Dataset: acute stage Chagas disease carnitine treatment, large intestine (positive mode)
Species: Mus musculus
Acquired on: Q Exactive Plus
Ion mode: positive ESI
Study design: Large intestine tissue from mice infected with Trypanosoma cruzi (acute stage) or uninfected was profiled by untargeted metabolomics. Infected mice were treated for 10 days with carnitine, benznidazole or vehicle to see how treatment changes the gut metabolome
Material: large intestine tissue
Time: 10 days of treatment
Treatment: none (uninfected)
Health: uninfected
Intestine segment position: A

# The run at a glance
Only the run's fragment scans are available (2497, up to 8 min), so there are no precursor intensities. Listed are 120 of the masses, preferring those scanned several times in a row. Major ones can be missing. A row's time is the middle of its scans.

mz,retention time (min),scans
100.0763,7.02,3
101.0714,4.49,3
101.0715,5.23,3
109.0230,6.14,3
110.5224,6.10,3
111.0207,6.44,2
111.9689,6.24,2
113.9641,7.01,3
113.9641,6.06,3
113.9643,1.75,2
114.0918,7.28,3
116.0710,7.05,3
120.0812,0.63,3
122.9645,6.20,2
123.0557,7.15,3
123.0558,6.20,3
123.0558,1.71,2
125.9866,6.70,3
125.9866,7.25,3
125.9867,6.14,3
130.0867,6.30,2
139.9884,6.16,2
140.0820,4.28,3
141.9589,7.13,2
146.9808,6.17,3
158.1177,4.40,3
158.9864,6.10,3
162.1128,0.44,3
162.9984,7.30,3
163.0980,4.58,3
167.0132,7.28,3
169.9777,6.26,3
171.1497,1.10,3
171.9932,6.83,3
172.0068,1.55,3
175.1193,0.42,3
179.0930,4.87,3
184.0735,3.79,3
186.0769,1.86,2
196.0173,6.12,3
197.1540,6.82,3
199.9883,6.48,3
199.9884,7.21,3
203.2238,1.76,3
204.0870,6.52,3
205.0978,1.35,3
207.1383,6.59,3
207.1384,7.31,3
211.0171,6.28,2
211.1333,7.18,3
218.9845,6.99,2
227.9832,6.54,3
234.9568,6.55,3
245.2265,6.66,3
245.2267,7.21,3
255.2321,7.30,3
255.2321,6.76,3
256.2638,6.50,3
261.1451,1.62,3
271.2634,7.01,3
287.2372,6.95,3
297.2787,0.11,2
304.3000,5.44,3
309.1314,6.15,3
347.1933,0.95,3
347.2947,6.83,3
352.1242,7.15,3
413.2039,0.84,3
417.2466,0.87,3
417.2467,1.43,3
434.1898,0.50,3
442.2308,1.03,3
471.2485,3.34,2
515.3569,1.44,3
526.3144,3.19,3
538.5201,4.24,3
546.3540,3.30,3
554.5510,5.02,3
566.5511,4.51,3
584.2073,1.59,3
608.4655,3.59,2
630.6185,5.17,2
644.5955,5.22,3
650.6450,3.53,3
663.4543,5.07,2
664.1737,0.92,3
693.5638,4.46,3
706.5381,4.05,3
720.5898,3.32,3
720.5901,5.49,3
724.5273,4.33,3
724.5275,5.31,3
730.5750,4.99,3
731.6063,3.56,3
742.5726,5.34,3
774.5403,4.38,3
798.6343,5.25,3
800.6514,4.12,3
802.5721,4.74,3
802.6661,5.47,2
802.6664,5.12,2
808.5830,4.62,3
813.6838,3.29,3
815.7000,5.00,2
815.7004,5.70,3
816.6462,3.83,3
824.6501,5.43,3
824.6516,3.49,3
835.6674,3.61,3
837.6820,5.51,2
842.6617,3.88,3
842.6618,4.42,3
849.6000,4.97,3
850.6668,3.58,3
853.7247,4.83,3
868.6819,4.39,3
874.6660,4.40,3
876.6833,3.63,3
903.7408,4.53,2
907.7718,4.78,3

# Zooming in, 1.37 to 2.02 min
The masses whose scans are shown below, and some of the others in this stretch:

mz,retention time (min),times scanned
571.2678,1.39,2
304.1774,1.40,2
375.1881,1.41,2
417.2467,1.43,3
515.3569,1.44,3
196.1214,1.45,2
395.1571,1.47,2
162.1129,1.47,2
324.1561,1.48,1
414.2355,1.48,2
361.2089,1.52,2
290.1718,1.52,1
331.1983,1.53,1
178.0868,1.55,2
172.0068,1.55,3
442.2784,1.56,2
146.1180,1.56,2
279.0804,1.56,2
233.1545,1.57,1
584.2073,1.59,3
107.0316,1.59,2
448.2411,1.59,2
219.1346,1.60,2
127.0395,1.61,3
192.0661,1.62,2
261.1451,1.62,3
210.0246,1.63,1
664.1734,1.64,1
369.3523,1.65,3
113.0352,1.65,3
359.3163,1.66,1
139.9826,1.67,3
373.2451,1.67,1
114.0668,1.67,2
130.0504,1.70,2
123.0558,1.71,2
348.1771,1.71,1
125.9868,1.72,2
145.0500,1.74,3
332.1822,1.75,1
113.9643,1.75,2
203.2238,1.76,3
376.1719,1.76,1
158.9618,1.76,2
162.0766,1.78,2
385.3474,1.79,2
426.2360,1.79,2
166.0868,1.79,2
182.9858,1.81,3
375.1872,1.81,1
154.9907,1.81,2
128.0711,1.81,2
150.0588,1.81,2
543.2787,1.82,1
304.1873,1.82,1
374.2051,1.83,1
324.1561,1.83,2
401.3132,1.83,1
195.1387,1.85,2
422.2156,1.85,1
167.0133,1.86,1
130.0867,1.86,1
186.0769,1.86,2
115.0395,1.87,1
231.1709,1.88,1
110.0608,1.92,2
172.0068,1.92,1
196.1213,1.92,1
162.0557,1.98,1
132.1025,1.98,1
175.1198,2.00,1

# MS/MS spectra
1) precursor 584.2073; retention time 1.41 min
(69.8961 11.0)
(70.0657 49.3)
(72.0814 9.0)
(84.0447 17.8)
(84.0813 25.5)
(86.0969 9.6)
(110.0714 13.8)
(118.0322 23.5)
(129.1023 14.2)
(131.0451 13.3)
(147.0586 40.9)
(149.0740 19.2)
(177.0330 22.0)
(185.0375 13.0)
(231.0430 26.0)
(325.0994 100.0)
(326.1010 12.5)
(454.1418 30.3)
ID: Likely formula C21H37N5O10S2 ([M+H]+, ion C21H38N5O10S2+).
Annotated peaks:
- 70.0657: C4H8N+
- 72.0814: C4H10N+
- 84.0447: C4H6NO+
- 84.0813: C5H10N+
- 86.0969: C5H12N+
- 110.0714: C5H8N3+
- 118.0322: C4H8NOS+
- 129.1023: C6H13N2O+
- 131.0451: C4H7N2O3+
- 147.0586: C5H11N2OS+
- 149.0740: C5H13N2OS+
- 185.0375: C7H9N2O2S+
Possible structures for C21H37N5O10S2 [M+H]+ (probability):
- 0.23 CC(C)(CO)C(O)C(=O)NCCC(=O)NCCSSCC(NC(=O)CCC(N)C(=O)O)C(=O)NCC(=O)O (in silico)
- 0.77 not listed

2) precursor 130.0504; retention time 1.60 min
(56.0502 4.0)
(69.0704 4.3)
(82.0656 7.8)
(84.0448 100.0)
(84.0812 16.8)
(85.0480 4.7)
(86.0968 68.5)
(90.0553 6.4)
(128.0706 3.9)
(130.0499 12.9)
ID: Likely Pyroglutamic acid, O=C1CCC(C(=O)O)N1 or a close isomer (C5H7NO3, [M+H]+). Class: Carboxylic acids and derivatives.
Annotated peaks:
- 56.0502: C3H6N+
- 84.0448: C4H6NO+
- 130.0499: precursor
Possible structures for C5H7NO3 [M+H]+ (probability):
- 0.39 Pyroglutamic acid, O=C1CCC(C(=O)O)N1
- 0.03 4-hydroxy-2,3-dihydro-1H-pyrrole-2-carboxylic acid, O=C(O)C1CC(O)=CN1
- 0.58 not listed

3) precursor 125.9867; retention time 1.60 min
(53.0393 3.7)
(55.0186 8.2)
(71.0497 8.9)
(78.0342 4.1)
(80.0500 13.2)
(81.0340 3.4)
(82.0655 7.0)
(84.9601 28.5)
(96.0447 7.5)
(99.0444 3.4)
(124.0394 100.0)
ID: Formula: undetermined. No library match.

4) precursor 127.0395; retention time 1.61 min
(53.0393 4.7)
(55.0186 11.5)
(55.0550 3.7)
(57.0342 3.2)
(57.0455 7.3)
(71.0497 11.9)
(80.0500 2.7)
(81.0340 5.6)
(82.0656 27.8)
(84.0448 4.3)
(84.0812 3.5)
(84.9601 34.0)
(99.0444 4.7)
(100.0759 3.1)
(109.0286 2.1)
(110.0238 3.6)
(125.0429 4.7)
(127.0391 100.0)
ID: Losses from the precursor: CO to 99.0444, CH2O2 to 81.0340, C2H2O3 to 53.0393. By mass alone: 99.0444 C5H7O2+, 81.0340 C5H5O+, 71.0497 C4H7O+, 57.0455 C2H5N2+, 57.0342 C3H5O+, 55.0550 C4H7+, 55.0186 C3H3O+, 53.0393 C4H5+. Formula: undetermined. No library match.

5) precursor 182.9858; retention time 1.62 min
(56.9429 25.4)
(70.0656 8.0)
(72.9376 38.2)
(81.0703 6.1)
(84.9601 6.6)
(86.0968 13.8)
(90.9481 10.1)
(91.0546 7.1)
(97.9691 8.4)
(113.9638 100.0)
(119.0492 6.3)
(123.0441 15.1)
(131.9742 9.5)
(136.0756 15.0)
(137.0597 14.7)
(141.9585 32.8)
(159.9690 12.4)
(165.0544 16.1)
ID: Likely inorganic or metal-containing ion.

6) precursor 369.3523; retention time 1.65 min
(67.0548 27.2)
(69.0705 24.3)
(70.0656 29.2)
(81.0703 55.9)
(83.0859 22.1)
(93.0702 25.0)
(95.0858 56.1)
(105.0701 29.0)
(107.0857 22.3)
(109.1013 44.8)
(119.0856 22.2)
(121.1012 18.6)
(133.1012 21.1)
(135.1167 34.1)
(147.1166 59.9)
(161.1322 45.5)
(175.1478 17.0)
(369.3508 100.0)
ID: By mass alone: 161.1322 C12H17+, 147.1166 C11H15+, 135.1167 C10H15+, 133.1012 C10H13+, 121.1012 C9H13+, 119.0856 C9H11+, 109.1013 C8H13+, 107.0857 C8H11+, 105.0701 C8H9+, 95.0858 C7H11+, 93.0702 C7H9+, 83.0859 C6H11+, 81.0703 C6H9+, 70.0656 C4H8N+, 69.0705 C5H9+, 67.0548 C5H7+. Possible markers: 70.0656 (proline immonium). Formula: undetermined. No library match.

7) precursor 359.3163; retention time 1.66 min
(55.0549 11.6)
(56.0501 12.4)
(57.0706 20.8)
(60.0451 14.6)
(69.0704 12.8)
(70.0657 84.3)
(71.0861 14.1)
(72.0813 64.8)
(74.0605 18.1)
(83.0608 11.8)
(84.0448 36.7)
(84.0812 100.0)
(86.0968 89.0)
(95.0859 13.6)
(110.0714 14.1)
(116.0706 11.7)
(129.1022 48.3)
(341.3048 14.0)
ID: By mass alone: 116.0706 C5H10NO2+, 110.0714 C5H8N3+, 95.0859 C7H11+, 86.0968 C5H12N+, 84.0812 C5H10N+, 84.0448 C4H6NO+, 83.0608 C4H7N2+, 74.0605 C3H8NO+, 72.0813 C4H10N+, 71.0861 C5H11+, 70.0657 C4H8N+, 69.0704 C5H9+, 60.0451 C2H6NO+, 57.0706 C4H9+, 56.0501 C3H6N+, 55.0549 C4H7+. Possible markers: 86.0968 (leucine or isoleucine immonium), 84.0812 (lysine or pipecolate immonium), 84.0448 (glutamate or glutamine fragment). Candidate ion formulas, none certain: C22H39N4+, score 0.46. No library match.

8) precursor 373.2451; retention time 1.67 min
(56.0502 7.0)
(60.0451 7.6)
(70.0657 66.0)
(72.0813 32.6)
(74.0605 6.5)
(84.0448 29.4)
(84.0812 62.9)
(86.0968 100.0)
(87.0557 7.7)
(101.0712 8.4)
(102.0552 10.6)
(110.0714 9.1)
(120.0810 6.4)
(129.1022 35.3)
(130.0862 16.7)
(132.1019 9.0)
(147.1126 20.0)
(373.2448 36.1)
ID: Likely formula C17H32N4O5 ([M+H]+, ion C17H33N4O5+).
Annotated peaks:
- 56.0502: C3H6N+
- 60.0451: C2H6NO+
- 70.0657: C4H8N+
- 72.0813: C4H10N+
- 74.0605: C3H8NO+
- 84.0448: C4H6NO+
- 84.0812: C5H10N+
- 86.0968: C5H12N+
- 87.0557: C3H7N2O+
- 101.0712: C4H9N2O+
- 102.0552: C4H8NO2+
- 110.0714: C5H8N3+
- 120.0810: C8H10N+
- 129.1022: C6H13N2O+
- 130.0862: C6H12NO2+
- 132.1019: C6H14NO2+
- 147.1126: C6H15N2O2+
- 373.2448: precursor

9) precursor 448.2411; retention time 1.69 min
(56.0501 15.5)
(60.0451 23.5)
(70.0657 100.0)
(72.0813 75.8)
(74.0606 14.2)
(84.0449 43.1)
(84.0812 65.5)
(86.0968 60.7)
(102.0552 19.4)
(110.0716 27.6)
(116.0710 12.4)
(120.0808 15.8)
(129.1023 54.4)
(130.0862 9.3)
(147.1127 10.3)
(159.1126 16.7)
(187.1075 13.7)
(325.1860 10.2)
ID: Best ion formula, uncertain: C18H34N5O8+.
Annotated peaks:
- 56.0501: C3H6N+
- 60.0451: C2H6NO+
- 70.0657: C4H8N+
- 72.0813: C4H10N+
- 74.0606: C3H8NO+
- 84.0449: C4H6NO+
- 84.0812: C5H10N+
- 86.0968: C5H12N+
- 102.0552: C4H8NO2+
- 110.0716: C5H8N3+
- 116.0710: C5H10NO2+
- 120.0808: C8H10N+
- 129.1023: C6H13N2O+
- 130.0862: C6H12NO2+
- 147.1127: C6H15N2O2+
- 159.1126: C7H15N2O2+
- 187.1075: C8H15N2O3+
- 325.1860: C14H29O8+

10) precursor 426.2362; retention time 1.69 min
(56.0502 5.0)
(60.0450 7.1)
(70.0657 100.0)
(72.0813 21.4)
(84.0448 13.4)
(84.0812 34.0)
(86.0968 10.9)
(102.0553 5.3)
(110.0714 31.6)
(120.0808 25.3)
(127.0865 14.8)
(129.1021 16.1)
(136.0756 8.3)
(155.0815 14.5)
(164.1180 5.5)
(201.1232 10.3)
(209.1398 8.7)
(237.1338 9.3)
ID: Best ion formula, uncertain: C19H32N5O6+.
Annotated peaks:
- 56.0502: C3H6N+
- 60.0450: C2H6NO+
- 70.0657: C4H8N+
- 72.0813: C4H10N+
- 84.0448: C4H6NO+
- 84.0812: C5H10N+
- 86.0968: C5H12N+
- 102.0553: C4H8NO2+
- 110.0714: C5H8N3+
- 120.0808: C8H10N+
- 127.0865: C6H11N2O+
- 129.1021: C6H13N2O+
- 136.0756: C8H10NO+
- 155.0815: C7H11N2O2+
- 164.1180: C9H14N3+
- 201.1232: C9H17N2O3+
- 237.1338: C10H21O6+
Possible structures for C19H31N5O6 [M+H]+ (probability):
- 0.19 CC(C)C(NC(=O)C1CCCN1C(=O)C1CCCN1C(=O)CN)C(=O)NCC(=O)O (in silico)
- 0.81 not listed

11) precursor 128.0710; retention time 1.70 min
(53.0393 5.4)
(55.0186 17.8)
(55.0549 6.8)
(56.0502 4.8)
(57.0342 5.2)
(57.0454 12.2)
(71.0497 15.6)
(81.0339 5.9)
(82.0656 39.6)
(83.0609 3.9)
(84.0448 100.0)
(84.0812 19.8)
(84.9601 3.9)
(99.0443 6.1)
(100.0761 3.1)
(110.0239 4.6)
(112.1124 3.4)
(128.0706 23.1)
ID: Ion formula C6H10NO2+; adduct and structure open.
Annotated peaks:
- 53.0393: C4H5+
- 55.0186: C3H3O+
- 55.0549: C4H7+
- 56.0502: C3H6N+
- 57.0342: C3H5O+
- 71.0497: C4H7O+
- 81.0339: C5H5O+
- 82.0656: C5H8N+
- 84.0448: C4H6NO+
- 84.0812: C5H10N+
- 99.0443: C5H7O2+
- 128.0706: precursor

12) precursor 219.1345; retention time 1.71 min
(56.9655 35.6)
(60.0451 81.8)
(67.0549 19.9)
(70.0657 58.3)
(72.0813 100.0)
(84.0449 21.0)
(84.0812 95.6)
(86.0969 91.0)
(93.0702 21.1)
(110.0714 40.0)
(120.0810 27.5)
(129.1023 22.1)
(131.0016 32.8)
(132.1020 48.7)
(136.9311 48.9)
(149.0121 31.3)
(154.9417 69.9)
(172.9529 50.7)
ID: Ion formula C9H19N2O4+; adduct and structure open.
Annotated peaks:
- 60.0451: C2H6NO+
- 67.0549: C5H7+
- 70.0657: C4H8N+
- 72.0813: C4H10N+
- 84.0449: C4H6NO+
- 84.0812: C5H10N+
- 86.0969: C5H12N+
- 93.0702: C7H9+
- 120.0810: C8H10N+
- 129.1023: C6H13N2O+
- 132.1020: C6H14NO2+

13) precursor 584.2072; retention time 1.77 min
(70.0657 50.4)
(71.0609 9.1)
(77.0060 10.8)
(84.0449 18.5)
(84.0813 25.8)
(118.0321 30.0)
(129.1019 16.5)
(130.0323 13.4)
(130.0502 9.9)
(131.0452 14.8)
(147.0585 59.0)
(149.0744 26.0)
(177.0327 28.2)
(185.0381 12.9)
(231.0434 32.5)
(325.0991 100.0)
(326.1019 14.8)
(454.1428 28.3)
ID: Likely formula C21H37N5O10S2 ([M+H]+, ion C21H38N5O10S2+).
Annotated peaks:
- 70.0657: C4H8N+
- 71.0609: C3H7N2+
- 77.0060: C2H5OS+
- 84.0449: C4H6NO+
- 84.0813: C5H10N+
- 118.0321: C4H8NOS+
- 129.1019: C6H13N2O+
- 130.0323: C5H8NOS+
- 130.0502: C5H8NO3+
- 131.0452: C4H7N2O3+
- 147.0585: C5H11N2OS+
- 149.0744: C5H13N2OS+
- 454.1428: C15H28N5O7S2+
Possible structures for C21H37N5O10S2 [M+H]+ (probability):
- 0.23 CC(C)(CO)C(O)C(=O)NCCC(=O)NCCSSCC(NC(=O)CCC(N)C(=O)O)C(=O)NCC(=O)O (in silico)
- 0.77 not listed

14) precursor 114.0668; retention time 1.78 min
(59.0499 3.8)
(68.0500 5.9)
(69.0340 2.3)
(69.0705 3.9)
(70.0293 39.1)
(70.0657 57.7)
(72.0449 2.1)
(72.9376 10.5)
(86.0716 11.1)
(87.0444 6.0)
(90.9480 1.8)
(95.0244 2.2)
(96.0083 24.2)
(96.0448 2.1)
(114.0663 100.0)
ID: Best ion formula, uncertain: C4H8N3O+.

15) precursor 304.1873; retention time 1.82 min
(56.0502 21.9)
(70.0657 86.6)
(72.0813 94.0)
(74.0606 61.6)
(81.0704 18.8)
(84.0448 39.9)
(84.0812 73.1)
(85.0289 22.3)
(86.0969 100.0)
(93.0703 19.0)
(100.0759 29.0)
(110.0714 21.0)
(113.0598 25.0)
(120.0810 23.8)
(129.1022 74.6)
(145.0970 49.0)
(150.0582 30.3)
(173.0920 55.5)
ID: Likely formula C13H25N3O5 ([M+H]+, ion C13H26N3O5+).
Annotated peaks:
- 56.0502: C3H6N+
- 70.0657: C4H8N+
- 72.0813: C4H10N+
- 74.0606: C3H8NO+
- 81.0704: C6H9+
- 84.0448: C4H6NO+
- 84.0812: C5H10N+
- 85.0289: C4H5O2+
- 86.0969: C5H12N+
- 93.0703: C7H9+
- 100.0759: C5H10NO+
- 110.0714: C5H8N3+
- 113.0598: C6H9O2+
- 120.0810: C8H10N+
- 129.1022: C6H13N2O+
- 145.0970: C6H13N2O2+
- 173.0920: C7H13N2O3+

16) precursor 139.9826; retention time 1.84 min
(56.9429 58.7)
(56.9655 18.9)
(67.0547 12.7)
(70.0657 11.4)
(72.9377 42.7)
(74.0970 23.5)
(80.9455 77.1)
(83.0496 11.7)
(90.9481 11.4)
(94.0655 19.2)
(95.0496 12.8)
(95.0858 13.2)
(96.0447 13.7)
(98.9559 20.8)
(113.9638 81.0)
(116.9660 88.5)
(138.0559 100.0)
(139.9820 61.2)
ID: Likely inorganic or metal-containing ion. This scan alone may not settle the call.

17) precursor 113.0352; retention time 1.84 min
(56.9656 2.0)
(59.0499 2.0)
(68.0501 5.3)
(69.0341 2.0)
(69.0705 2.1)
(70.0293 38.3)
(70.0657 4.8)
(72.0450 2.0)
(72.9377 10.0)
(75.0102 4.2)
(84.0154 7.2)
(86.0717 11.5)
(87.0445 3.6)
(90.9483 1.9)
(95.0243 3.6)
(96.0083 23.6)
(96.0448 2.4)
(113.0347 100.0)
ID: [M+H]+ of C4H4N2O2; a weak lead is Uracil, O=c1cc[nH]c(=O)[nH]1 or something close to it.
Annotated peaks:
- 70.0293: C3H4NO+
- 95.0243: C4H3N2O+
- 96.0083: C4H2NO2+
- 113.0347: precursor
Possible structures for C4H4N2O2 [M+H]+ (probability):
- 0.40 Uracil, O=c1cc[nH]c(=O)[nH]1
- 0.60 not listed

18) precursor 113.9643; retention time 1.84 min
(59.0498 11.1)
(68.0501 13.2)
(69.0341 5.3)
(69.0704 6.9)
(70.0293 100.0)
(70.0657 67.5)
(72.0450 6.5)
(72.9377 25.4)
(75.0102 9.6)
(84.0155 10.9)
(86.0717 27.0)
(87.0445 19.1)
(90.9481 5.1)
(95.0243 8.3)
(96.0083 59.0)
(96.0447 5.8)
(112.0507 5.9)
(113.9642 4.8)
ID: Formula: undetermined. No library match.

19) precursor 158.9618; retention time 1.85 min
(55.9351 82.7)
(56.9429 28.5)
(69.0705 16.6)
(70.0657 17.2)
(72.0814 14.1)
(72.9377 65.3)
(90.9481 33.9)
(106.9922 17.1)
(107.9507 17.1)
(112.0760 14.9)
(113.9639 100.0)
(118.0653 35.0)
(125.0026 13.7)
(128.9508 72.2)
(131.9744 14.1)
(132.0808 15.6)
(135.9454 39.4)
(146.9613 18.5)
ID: Likely salt cluster ion.

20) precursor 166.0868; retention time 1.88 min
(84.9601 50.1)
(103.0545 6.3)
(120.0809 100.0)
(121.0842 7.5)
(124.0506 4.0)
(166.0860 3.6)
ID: Tentatively Phenylalanine, NC(Cc1ccccc1)C(=O)O (C9H11NO2, [M+H]+).
Annotated peaks:
- 103.0545: C8H7+
- 120.0809: C8H10N+
- 166.0860: precursor
Possible structures for C9H11NO2 [M+H]+ (probability):
- 0.56 Phenylalanine, NC(Cc1ccccc1)C(=O)O
- 0.44 not listed

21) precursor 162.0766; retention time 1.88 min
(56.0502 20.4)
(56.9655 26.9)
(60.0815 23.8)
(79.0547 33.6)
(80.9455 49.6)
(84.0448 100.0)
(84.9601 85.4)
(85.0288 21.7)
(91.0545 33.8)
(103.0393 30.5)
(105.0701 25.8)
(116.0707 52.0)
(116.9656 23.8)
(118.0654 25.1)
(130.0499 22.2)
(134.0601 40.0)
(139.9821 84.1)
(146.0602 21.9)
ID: Tentatively Glutamic acid gamma methyl ester, COC(=O)CCC(N)C(=O)O (C6H11NO4, [M+H]+).

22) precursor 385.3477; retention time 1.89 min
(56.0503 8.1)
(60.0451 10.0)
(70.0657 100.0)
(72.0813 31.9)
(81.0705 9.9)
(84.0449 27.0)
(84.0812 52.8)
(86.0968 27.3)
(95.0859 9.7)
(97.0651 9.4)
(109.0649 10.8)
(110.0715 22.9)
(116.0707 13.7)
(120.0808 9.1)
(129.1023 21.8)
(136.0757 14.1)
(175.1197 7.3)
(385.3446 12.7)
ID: By mass alone: 120.0808 C8H10N+, 116.0707 C5H10NO2+, 110.0715 C5H8N3+, 97.0651 C6H9O+, 95.0859 C7H11+, 86.0968 C5H12N+, 84.0812 C5H10N+, 84.0449 C4H6NO+, 81.0705 C6H9+, 72.0813 C4H10N+, 70.0657 C4H8N+, 60.0451 C2H6NO+, 56.0503 C3H6N+. Possible markers: 110.0715 (histidine immonium), 86.0968 (leucine or isoleucine immonium), 84.0812 (lysine or pipecolate immonium). Formula: undetermined. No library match.

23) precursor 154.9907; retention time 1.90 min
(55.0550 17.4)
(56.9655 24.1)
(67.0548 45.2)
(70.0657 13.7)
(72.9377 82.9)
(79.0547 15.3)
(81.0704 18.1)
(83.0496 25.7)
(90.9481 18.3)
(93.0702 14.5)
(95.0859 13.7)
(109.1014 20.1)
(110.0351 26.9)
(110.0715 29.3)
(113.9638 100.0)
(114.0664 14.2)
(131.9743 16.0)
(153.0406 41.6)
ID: Likely iron adduct ion: FeC4H7N2O+.

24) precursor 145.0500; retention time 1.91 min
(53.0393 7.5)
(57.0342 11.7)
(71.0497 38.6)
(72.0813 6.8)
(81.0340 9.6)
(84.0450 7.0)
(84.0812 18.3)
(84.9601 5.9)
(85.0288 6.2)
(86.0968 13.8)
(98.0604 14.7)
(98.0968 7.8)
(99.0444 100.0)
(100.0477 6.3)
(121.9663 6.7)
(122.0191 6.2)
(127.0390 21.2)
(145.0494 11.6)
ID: Losses from the precursor: H2O to 127.0390, CH2O2 to 99.0444, C2H2O3 to 71.0497. By mass alone: 99.0444 C5H7O2+, 85.0288 C4H5O2+, 84.0450 C4H6NO+, 81.0340 C5H5O+, 71.0497 C4H7O+, 57.0342 C3H5O+, 53.0393 C4H5+. Formula: undetermined. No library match.

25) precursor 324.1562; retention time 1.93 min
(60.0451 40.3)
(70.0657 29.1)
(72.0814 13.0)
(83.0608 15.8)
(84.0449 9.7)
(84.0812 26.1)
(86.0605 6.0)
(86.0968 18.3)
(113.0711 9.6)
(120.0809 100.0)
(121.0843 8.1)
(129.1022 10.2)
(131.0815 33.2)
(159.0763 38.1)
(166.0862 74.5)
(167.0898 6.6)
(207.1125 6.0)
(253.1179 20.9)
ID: Likely Ala-Ser-Phe, CC(N)C(=O)NC(CO)C(=O)NC(Cc1ccccc1)C(=O)O or a close isomer (C15H21N3O5, [M+H]+).
Annotated peaks:
- 60.0451: C2H6NO+
- 70.0657: C4H8N+
- 72.0814: C4H10N+
- 83.0608: C4H7N2+
- 84.0449: C4H6NO+
- 84.0812: C5H10N+
- 86.0605: C4H8NO+
- 86.0968: C5H12N+
- 113.0711: C5H9N2O+
- 120.0809: C8H10N+
- 129.1022: C6H13N2O+
- 131.0815: C5H11N2O2+
- 159.0763: C6H11N2O3+
- 166.0862: C9H12NO2+
- 207.1125: C11H15N2O2+
- 253.1179: C12H17N2O4+

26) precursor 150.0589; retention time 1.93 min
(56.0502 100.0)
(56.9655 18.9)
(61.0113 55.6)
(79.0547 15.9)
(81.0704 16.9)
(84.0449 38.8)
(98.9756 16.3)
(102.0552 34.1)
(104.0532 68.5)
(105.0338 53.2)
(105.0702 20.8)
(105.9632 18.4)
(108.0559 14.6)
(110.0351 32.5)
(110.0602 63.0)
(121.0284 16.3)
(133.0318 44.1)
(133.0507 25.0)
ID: Tentatively Methionine, CSCCC(N)C(=O)O (C5H11NO2S, [M+H]+).

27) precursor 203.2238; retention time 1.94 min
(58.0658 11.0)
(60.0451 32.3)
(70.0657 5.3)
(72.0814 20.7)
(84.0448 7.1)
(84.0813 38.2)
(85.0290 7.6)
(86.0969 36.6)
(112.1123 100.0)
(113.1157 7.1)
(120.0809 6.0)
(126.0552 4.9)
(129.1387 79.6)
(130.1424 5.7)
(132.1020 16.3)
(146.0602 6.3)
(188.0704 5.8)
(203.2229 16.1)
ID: Tentatively Spermine, NCCCNCCCCNCCCN (C10H26N4, [M+H]+).
Annotated peaks:
- 58.0658: C3H8N+
- 70.0657: C4H8N+
- 72.0814: C4H10N+
- 84.0813: C5H10N+
- 86.0969: C5H12N+
- 129.1387: C7H17N2+
- 203.2229: precursor
Possible structures for C10H26N4 [M+H]+ (probability):
- 0.59 Spermine, NCCCNCCCCNCCCN
- 0.41 not listed

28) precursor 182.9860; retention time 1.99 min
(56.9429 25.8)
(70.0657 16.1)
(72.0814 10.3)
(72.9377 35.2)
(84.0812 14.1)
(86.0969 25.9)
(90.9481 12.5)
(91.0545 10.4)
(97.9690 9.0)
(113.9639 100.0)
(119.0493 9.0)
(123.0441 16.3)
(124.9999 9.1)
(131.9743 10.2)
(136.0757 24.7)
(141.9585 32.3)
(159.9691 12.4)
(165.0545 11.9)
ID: Likely iron adduct ion: FeC5H7N2O2+.

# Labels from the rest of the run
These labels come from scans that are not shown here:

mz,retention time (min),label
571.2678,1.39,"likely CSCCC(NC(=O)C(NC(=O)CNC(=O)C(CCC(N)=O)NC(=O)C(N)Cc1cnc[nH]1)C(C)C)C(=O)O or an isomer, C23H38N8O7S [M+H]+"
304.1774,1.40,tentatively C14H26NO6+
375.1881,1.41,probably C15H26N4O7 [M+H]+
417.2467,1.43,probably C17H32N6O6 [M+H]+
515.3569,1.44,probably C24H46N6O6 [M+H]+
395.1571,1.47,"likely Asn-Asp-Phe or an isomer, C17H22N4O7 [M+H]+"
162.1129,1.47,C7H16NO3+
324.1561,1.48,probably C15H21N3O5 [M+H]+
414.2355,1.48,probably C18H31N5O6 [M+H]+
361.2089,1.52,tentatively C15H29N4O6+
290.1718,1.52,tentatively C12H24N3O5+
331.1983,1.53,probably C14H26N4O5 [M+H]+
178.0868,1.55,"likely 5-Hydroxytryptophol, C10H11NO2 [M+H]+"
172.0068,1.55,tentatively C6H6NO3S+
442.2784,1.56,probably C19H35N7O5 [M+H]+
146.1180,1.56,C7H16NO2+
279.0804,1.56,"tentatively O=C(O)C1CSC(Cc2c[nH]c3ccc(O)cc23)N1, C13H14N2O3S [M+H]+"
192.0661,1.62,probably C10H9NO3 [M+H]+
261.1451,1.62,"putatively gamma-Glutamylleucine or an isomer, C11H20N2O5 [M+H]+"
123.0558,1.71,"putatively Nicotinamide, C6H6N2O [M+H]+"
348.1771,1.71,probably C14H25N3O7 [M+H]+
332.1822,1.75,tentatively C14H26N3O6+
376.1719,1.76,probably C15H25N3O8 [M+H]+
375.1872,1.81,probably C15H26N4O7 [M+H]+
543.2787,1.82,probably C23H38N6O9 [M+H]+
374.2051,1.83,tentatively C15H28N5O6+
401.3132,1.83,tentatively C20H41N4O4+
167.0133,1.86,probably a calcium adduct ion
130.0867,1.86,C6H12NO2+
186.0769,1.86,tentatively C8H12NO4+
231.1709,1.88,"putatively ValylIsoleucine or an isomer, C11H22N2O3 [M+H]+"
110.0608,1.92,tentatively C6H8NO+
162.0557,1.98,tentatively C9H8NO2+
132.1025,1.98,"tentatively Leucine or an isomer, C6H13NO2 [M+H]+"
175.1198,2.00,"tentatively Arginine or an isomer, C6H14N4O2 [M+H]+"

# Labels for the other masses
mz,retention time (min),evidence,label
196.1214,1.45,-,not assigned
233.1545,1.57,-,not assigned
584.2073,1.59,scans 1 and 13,probably C21H37N5O10S2 [M+H]+
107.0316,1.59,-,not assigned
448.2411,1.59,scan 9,tentatively C18H34N5O8+
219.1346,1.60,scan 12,C9H19N2O4+
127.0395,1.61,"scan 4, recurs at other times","not assigned (perhaps background, or a peak's tail)"
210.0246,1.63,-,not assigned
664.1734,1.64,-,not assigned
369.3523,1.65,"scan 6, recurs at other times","not assigned (perhaps background, or a peak's tail)"
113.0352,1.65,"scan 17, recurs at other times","tentatively Uracil or an isomer, C4H4N2O2 [M+H]+ (perhaps background, or a peak's tail)"
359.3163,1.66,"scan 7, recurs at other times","not assigned (perhaps background, or a peak's tail)"
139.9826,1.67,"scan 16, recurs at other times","probably an inorganic or metal-containing ion (perhaps background, or a peak's tail)"
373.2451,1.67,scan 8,probably C17H32N4O5 [M+H]+
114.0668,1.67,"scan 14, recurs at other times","tentatively C4H8N3O+ (perhaps background, or a peak's tail)"
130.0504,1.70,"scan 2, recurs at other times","likely Pyroglutamic acid or an isomer, C5H7NO3 [M+H]+ (perhaps background, or a peak's tail)"
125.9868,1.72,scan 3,not assigned
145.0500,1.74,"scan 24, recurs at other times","not assigned (perhaps background, or a peak's tail)"
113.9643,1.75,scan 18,not assigned
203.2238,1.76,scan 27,"tentatively Spermine, C10H26N4 [M+H]+"
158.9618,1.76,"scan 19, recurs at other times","probably a salt cluster ion (perhaps background, or a peak's tail)"
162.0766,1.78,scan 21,"tentatively Glutamic acid gamma methyl ester, C6H11NO4 [M+H]+"
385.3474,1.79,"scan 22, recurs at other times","not assigned (perhaps background, or a peak's tail)"
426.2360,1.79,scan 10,tentatively C19H32N5O6+
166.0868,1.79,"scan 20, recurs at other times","tentatively Phenylalanine, C9H11NO2 [M+H]+ (perhaps background, or a peak's tail)"
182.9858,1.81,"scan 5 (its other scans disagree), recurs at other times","probably an inorganic or metal-containing ion (perhaps background, or a peak's tail)"
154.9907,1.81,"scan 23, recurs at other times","probably an iron adduct ion (perhaps background, or a peak's tail)"
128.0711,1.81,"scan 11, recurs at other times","C6H10NO2+ (perhaps background, or a peak's tail)"
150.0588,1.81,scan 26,"tentatively Methionine, C5H11NO2S [M+H]+"
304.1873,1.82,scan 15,probably C13H25N3O5 [M+H]+
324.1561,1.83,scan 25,"likely Ala-Ser-Phe or an isomer, C15H21N3O5 [M+H]+"
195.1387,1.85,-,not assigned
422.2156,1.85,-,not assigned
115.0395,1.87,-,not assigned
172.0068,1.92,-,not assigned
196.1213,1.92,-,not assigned